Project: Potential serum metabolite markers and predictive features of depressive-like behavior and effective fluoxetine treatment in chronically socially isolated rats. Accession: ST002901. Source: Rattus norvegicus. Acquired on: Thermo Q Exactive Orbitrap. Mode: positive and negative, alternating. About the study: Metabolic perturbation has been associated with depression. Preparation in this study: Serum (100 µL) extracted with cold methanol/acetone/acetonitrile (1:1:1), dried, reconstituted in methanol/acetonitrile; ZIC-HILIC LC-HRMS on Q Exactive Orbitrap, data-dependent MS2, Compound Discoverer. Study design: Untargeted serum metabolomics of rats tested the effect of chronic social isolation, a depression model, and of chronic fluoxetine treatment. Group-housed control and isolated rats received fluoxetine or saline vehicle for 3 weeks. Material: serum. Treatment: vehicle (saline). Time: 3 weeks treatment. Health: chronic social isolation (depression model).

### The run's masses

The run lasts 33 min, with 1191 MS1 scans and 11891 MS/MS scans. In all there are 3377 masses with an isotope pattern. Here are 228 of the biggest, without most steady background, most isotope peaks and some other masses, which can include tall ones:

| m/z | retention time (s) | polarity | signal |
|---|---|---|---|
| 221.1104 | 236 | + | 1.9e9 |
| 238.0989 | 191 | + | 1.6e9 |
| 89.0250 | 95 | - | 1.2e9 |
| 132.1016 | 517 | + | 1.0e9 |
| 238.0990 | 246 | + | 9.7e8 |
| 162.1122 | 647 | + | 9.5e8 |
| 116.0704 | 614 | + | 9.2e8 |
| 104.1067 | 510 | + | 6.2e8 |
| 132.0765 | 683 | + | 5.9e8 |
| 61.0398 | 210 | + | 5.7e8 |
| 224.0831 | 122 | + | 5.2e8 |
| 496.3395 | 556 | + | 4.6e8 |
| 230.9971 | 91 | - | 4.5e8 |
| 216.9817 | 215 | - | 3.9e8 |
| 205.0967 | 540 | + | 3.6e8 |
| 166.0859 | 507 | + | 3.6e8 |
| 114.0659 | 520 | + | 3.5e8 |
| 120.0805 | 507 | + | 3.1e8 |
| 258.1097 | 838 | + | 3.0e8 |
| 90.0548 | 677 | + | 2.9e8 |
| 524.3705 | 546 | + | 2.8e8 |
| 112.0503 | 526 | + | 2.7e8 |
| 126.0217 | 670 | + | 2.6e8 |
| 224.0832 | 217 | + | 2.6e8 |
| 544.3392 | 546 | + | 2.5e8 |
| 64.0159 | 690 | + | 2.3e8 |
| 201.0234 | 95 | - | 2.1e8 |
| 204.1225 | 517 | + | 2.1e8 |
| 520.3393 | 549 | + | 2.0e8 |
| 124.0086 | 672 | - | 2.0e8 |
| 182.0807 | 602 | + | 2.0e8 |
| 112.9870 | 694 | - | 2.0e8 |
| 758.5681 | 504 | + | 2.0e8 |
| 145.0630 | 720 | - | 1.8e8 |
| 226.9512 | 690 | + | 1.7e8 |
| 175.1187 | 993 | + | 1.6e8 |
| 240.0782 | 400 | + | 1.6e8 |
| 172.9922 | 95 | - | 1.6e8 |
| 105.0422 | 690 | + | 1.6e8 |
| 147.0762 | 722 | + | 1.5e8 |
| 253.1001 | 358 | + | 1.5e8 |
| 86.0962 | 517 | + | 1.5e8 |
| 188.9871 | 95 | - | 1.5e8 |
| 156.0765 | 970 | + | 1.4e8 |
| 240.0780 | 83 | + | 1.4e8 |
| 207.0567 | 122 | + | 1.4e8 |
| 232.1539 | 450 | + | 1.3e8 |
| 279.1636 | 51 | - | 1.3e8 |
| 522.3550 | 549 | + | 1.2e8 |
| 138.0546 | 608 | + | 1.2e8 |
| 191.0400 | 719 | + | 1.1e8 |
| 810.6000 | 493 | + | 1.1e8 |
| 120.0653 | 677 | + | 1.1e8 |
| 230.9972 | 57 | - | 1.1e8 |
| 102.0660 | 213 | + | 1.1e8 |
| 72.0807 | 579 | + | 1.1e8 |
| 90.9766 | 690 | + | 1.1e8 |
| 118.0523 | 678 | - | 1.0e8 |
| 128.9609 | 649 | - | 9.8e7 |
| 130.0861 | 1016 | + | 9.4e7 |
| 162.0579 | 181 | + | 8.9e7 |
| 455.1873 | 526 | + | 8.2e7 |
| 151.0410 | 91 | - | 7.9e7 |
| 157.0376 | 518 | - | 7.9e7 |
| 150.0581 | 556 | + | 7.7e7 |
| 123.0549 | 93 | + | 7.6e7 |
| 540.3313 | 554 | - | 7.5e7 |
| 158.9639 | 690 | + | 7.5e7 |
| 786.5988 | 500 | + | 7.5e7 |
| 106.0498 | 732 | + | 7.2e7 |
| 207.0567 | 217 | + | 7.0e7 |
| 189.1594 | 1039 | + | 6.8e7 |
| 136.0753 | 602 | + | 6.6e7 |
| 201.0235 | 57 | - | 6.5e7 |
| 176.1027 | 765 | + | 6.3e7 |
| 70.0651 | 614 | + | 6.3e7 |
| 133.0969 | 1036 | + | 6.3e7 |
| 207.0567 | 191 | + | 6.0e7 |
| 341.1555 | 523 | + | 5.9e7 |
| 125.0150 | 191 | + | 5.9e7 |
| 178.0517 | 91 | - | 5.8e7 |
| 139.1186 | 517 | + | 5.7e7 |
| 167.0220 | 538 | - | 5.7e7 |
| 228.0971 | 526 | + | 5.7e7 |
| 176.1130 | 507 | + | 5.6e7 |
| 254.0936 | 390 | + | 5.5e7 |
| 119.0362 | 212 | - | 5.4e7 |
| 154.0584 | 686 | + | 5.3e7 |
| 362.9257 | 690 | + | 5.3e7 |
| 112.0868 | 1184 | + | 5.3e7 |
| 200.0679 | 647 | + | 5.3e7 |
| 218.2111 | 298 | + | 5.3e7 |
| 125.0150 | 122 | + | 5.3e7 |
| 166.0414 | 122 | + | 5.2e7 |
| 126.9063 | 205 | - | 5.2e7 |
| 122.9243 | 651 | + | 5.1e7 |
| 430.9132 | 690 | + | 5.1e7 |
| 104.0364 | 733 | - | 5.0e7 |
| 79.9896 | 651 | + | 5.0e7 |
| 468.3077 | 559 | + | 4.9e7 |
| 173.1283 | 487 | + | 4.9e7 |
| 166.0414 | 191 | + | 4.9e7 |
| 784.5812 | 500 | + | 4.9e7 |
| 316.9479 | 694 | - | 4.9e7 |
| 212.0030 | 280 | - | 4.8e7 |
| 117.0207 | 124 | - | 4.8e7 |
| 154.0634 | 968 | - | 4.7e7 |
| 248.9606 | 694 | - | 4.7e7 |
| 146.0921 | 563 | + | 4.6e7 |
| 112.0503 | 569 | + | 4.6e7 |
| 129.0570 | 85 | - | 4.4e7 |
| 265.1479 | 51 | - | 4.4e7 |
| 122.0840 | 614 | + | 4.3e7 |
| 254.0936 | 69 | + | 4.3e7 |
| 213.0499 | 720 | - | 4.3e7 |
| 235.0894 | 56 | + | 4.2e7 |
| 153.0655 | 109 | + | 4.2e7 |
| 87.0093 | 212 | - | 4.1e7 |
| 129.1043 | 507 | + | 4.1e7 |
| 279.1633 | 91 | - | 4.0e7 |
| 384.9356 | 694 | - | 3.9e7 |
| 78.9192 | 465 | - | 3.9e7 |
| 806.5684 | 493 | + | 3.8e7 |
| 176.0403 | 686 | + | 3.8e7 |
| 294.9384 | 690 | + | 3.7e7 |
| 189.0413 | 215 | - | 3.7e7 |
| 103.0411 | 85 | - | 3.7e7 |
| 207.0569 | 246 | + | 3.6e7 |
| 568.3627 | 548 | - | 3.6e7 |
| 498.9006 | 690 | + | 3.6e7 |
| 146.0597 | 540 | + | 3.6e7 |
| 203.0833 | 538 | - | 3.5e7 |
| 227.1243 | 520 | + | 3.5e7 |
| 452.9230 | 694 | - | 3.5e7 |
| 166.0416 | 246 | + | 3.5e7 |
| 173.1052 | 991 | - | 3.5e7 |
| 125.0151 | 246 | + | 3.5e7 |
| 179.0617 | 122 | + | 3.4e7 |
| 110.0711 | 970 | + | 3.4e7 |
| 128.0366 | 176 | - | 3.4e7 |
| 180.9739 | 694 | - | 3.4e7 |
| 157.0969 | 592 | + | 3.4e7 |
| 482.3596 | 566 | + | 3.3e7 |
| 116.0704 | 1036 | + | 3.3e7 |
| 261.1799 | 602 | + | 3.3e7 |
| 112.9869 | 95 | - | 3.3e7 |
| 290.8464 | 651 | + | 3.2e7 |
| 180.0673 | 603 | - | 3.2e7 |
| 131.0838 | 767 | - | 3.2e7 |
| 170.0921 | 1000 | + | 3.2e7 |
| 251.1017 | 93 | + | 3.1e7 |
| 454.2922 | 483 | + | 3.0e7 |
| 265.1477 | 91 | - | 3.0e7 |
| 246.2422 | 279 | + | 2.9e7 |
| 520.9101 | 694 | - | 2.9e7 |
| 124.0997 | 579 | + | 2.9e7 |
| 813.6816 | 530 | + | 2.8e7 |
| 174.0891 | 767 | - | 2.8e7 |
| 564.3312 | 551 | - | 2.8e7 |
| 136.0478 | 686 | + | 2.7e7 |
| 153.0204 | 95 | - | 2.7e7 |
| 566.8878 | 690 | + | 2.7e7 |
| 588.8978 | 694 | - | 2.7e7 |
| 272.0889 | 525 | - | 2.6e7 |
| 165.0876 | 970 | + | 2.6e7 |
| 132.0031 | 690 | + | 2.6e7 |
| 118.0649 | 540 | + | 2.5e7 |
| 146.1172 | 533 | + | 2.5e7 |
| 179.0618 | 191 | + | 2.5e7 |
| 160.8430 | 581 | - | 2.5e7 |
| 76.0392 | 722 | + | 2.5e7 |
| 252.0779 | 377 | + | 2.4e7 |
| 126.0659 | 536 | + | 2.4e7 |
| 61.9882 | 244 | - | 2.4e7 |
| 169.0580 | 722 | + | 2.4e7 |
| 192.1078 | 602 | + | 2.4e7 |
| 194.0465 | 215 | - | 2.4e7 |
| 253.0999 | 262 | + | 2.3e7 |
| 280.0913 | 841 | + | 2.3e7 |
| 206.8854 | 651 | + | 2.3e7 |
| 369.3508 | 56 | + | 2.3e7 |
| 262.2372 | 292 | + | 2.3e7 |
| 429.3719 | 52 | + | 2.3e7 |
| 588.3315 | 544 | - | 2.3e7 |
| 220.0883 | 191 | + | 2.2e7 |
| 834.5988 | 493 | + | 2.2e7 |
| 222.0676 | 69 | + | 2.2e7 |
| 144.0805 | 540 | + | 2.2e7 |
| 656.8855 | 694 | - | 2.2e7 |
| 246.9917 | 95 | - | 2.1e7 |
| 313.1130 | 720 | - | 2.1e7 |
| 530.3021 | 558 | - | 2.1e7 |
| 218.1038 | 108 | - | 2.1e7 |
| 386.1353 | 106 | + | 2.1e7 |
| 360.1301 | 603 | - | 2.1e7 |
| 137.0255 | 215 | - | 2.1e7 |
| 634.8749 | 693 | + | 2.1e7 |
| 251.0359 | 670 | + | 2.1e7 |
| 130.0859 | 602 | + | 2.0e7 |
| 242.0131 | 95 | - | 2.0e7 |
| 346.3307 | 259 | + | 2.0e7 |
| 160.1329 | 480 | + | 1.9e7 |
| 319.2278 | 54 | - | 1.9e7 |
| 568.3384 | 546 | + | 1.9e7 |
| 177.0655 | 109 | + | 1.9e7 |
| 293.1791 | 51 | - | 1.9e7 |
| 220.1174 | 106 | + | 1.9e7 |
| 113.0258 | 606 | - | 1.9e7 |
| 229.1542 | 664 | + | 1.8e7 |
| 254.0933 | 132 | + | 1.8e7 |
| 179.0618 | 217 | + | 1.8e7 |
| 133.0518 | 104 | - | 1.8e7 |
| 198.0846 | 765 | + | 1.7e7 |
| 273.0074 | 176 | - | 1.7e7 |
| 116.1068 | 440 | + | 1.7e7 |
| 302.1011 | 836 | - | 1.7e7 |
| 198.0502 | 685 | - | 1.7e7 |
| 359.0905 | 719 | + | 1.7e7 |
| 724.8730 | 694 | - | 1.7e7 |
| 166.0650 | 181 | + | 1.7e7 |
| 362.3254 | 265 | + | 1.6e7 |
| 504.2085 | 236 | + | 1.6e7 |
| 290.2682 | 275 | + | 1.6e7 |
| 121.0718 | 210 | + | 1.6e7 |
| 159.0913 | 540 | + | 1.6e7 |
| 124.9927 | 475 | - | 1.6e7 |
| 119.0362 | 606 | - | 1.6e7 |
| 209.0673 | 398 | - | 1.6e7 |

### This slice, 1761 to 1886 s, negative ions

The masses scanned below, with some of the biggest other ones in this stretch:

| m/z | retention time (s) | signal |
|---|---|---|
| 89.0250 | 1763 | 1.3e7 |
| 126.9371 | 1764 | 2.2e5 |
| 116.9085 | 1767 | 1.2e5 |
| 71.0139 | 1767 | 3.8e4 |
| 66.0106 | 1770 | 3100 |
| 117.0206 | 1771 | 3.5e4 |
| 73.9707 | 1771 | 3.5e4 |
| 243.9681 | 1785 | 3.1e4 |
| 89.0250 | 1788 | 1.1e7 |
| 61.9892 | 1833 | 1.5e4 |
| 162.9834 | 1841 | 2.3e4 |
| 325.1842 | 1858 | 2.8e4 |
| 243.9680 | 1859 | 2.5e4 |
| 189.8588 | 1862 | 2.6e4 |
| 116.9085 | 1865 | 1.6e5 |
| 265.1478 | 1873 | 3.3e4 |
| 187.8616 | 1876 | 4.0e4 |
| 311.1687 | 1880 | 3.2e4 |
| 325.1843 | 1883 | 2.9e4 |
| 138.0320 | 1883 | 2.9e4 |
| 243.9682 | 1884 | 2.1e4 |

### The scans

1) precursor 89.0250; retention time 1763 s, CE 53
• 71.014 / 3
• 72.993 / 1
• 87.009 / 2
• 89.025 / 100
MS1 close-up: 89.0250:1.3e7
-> C3H5O3-; most likely C3H6O3 as [M-H]-. No structure assigned. Estimated probability 0.84.
Fragment ions: 71.014 C3H3O2- (H2O lost); 72.993 C2HO3- (CH4 lost); 89.025 precursor
Candidates for C3H6O3 [M-H]-, with the chance of each: Lactic acid, CC(O)C(=O)O (17%); 1,1-dihydroxypropan-2-one, CC(=O)C(O)O (8%); Dihydroxyacetone, O=C(CO)CO (6%); prop-2-ene-1,1,2-triol, C=C(O)C(O)O (5%); 3,3-dihydroxypropanal, O=CCC(O)O (4%); something else (60%)

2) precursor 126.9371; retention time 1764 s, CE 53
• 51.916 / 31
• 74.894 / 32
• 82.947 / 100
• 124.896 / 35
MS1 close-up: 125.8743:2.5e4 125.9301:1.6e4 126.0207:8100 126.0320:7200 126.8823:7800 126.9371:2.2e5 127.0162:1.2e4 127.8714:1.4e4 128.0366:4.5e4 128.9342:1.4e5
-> Reads as inorganic or metal-containing ion. Estimated probability 0.65.

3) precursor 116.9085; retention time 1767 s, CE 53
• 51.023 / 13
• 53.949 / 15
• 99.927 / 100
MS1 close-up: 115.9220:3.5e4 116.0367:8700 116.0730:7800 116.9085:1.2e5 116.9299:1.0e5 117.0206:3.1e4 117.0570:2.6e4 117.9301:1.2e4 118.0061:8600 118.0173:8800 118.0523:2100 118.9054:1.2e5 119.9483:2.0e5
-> Reads as inorganic or metal-containing ion. A better scan would help confirm this. Estimated probability 0.78. The spectrum may be mixed.

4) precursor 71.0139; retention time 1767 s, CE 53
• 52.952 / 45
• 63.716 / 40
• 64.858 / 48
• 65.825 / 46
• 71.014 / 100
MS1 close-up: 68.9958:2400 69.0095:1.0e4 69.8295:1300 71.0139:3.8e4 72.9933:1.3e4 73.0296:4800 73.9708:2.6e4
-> Best ion formula, uncertain: C3H3O2-. Another ion of the same compound would help confirm this. Some main peaks are unassigned, so the spectrum may be mixed.

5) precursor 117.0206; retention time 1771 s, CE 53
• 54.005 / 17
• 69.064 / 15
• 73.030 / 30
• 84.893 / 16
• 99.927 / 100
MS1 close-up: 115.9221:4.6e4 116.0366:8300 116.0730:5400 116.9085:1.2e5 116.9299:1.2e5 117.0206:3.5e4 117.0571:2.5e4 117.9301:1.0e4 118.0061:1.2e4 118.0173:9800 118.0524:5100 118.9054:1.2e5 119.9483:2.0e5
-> Reads as inorganic or metal-containing ion. A better scan would help confirm this. Estimated probability 0.78. The spectrum may be mixed.

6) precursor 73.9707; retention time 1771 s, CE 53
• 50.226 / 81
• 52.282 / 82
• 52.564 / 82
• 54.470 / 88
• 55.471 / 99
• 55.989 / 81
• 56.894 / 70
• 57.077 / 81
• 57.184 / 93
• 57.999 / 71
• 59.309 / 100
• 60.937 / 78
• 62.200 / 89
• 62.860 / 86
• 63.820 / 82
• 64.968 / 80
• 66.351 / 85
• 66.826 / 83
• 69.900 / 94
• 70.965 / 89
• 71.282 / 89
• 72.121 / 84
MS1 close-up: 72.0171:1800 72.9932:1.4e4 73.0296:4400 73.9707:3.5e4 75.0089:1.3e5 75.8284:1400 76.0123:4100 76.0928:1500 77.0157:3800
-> Reads as inorganic or metal-containing ion. Estimated probability 0.65.

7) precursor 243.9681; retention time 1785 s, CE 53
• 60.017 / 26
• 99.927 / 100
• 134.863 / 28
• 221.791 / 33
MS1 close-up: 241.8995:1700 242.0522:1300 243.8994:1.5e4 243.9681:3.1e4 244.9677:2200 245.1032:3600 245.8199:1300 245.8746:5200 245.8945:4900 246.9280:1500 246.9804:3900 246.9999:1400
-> Reads as inorganic or metal-containing ion. Estimated probability 0.65.

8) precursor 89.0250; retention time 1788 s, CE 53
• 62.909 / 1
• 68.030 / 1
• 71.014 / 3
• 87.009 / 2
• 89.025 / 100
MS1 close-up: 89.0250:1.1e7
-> C3H5O3-; most likely C3H6O3 as [M-H]-. No structure assigned.

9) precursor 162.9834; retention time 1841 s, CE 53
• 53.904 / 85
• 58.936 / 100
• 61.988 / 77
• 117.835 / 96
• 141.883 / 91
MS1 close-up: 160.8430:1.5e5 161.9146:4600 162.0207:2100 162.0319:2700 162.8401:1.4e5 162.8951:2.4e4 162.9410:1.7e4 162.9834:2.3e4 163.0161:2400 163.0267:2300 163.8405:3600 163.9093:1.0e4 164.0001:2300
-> Reads as inorganic or metal-containing ion. Estimated probability 0.65. The spectrum may be mixed.

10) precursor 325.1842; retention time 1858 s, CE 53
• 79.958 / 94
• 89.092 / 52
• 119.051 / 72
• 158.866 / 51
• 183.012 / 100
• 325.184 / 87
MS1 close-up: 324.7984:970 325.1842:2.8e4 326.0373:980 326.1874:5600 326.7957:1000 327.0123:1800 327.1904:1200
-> Best ion formula, uncertain: C18H29O3S-. Estimated probability 0.52.
Fragment ions: 119.051 C8H7O-; 183.012 C8H7O3S-; 325.184 precursor

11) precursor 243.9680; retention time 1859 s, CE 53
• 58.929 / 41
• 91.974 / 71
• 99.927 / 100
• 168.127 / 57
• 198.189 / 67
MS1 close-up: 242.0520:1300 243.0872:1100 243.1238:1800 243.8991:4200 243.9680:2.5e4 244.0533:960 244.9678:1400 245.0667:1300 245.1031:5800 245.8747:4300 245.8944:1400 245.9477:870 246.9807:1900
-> Reads as inorganic or metal-containing ion. Estimated probability 0.65.

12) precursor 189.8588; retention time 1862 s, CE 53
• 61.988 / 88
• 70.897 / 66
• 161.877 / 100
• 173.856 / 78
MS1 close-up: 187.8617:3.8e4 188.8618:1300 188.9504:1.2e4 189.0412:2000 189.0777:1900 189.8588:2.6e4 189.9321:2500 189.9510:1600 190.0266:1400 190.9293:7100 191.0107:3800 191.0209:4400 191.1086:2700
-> Reads as inorganic or metal-containing ion. Estimated probability 0.65.

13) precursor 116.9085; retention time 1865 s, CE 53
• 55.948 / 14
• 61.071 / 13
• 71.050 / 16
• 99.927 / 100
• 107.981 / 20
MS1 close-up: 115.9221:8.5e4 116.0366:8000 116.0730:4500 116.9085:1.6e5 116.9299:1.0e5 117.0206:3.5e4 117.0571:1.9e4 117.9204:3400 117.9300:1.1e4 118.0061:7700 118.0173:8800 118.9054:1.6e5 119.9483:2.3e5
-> Reads as inorganic or metal-containing ion. Estimated probability 0.65. The spectrum may be mixed.

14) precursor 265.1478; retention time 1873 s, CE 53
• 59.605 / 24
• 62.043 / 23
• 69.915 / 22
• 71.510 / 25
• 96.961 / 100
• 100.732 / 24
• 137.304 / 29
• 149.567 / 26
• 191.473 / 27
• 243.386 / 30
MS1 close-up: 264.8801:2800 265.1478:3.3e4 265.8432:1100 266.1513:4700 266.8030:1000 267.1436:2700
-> C12H25O4S-; most likely C12H26O4S as [M-H]-. No structure assigned. Some main peaks are unassigned, so the spectrum may be mixed.

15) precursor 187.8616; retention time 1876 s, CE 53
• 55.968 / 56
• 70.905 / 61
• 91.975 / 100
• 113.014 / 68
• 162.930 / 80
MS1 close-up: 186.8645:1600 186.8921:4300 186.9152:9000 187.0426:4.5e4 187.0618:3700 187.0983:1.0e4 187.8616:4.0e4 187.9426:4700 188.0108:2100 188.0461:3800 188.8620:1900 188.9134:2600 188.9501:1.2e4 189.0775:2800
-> Reads as inorganic or metal-containing ion. Estimated probability 0.65.

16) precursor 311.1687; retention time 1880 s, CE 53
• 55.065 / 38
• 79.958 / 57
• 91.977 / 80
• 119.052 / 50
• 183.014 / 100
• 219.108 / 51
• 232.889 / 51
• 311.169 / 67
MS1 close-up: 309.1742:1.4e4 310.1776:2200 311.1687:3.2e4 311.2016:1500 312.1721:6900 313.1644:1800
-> Best ion formula, uncertain: C17H27O3S-.

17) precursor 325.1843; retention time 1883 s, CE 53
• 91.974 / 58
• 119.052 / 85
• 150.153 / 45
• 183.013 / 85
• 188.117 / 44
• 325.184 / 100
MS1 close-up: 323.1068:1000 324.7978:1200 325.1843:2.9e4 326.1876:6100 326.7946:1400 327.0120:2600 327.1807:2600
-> Best ion formula, uncertain: C18H29O3S-. A better scan would help confirm this. Some main peaks are unassigned, so the spectrum may be mixed.

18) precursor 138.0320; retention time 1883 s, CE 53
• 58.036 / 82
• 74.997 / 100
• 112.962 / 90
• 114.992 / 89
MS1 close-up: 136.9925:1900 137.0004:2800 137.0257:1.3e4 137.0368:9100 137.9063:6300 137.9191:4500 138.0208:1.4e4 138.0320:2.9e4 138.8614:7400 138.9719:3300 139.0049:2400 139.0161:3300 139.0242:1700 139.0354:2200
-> Best ion formula, uncertain: C3H9NO3P-. Some main peaks are unassigned, so the spectrum may be mixed.

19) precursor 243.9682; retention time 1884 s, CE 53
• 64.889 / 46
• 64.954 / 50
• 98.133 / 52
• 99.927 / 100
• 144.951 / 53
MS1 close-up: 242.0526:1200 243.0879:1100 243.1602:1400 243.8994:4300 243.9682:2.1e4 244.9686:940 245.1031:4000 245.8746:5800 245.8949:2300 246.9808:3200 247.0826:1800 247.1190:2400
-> Reads as inorganic or metal-containing ion. Estimated probability 0.65.

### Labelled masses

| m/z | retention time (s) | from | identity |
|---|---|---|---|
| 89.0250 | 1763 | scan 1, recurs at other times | probably C3H6O3 [M-H]- (perhaps background, or a peak's tail) |
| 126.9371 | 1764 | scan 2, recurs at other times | probably an inorganic or metal-containing ion (perhaps background, or a peak's tail) |
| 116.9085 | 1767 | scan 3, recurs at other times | probably an inorganic or metal-containing ion (perhaps background, or a peak's tail) |
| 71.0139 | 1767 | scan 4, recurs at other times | tentatively C3H3O2- (the spectrum may be mixed) (perhaps background, or a peak's tail) |
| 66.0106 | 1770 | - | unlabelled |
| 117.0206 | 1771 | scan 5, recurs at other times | probably an inorganic or metal-containing ion (perhaps background, or a peak's tail) |
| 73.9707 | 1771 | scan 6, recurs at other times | probably an inorganic or metal-containing ion (perhaps background, or a peak's tail) |
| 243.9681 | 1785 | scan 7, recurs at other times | probably an inorganic or metal-containing ion (perhaps background, or a peak's tail) |
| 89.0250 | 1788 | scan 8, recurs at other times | probably C3H6O3 [M-H]- (perhaps background, or a peak's tail) |
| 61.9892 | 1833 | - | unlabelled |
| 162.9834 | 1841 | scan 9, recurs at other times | probably an inorganic or metal-containing ion (perhaps background, or a peak's tail) |
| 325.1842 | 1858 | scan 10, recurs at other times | tentatively C18H29O3S- (perhaps background, or a peak's tail) |
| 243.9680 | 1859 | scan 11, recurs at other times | probably an inorganic or metal-containing ion (perhaps background, or a peak's tail) |
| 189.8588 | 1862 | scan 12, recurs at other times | probably an inorganic or metal-containing ion (perhaps background, or a peak's tail) |
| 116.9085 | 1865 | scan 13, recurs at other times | probably an inorganic or metal-containing ion (perhaps background, or a peak's tail) |
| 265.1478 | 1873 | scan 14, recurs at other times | probably C12H26O4S [M-H]- (the spectrum may be mixed) (perhaps background, or a peak's tail) |
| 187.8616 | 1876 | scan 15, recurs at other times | probably an inorganic or metal-containing ion (perhaps background, or a peak's tail) |
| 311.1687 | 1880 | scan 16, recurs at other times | tentatively C17H27O3S- (perhaps background, or a peak's tail) |
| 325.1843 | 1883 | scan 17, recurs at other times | tentatively C18H29O3S- (the spectrum may be mixed) (perhaps background, or a peak's tail) |
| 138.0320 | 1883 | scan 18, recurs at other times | tentatively C3H9NO3P- (the spectrum may be mixed) (perhaps background, or a peak's tail) |
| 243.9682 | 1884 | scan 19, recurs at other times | probably an inorganic or metal-containing ion (perhaps background, or a peak's tail) |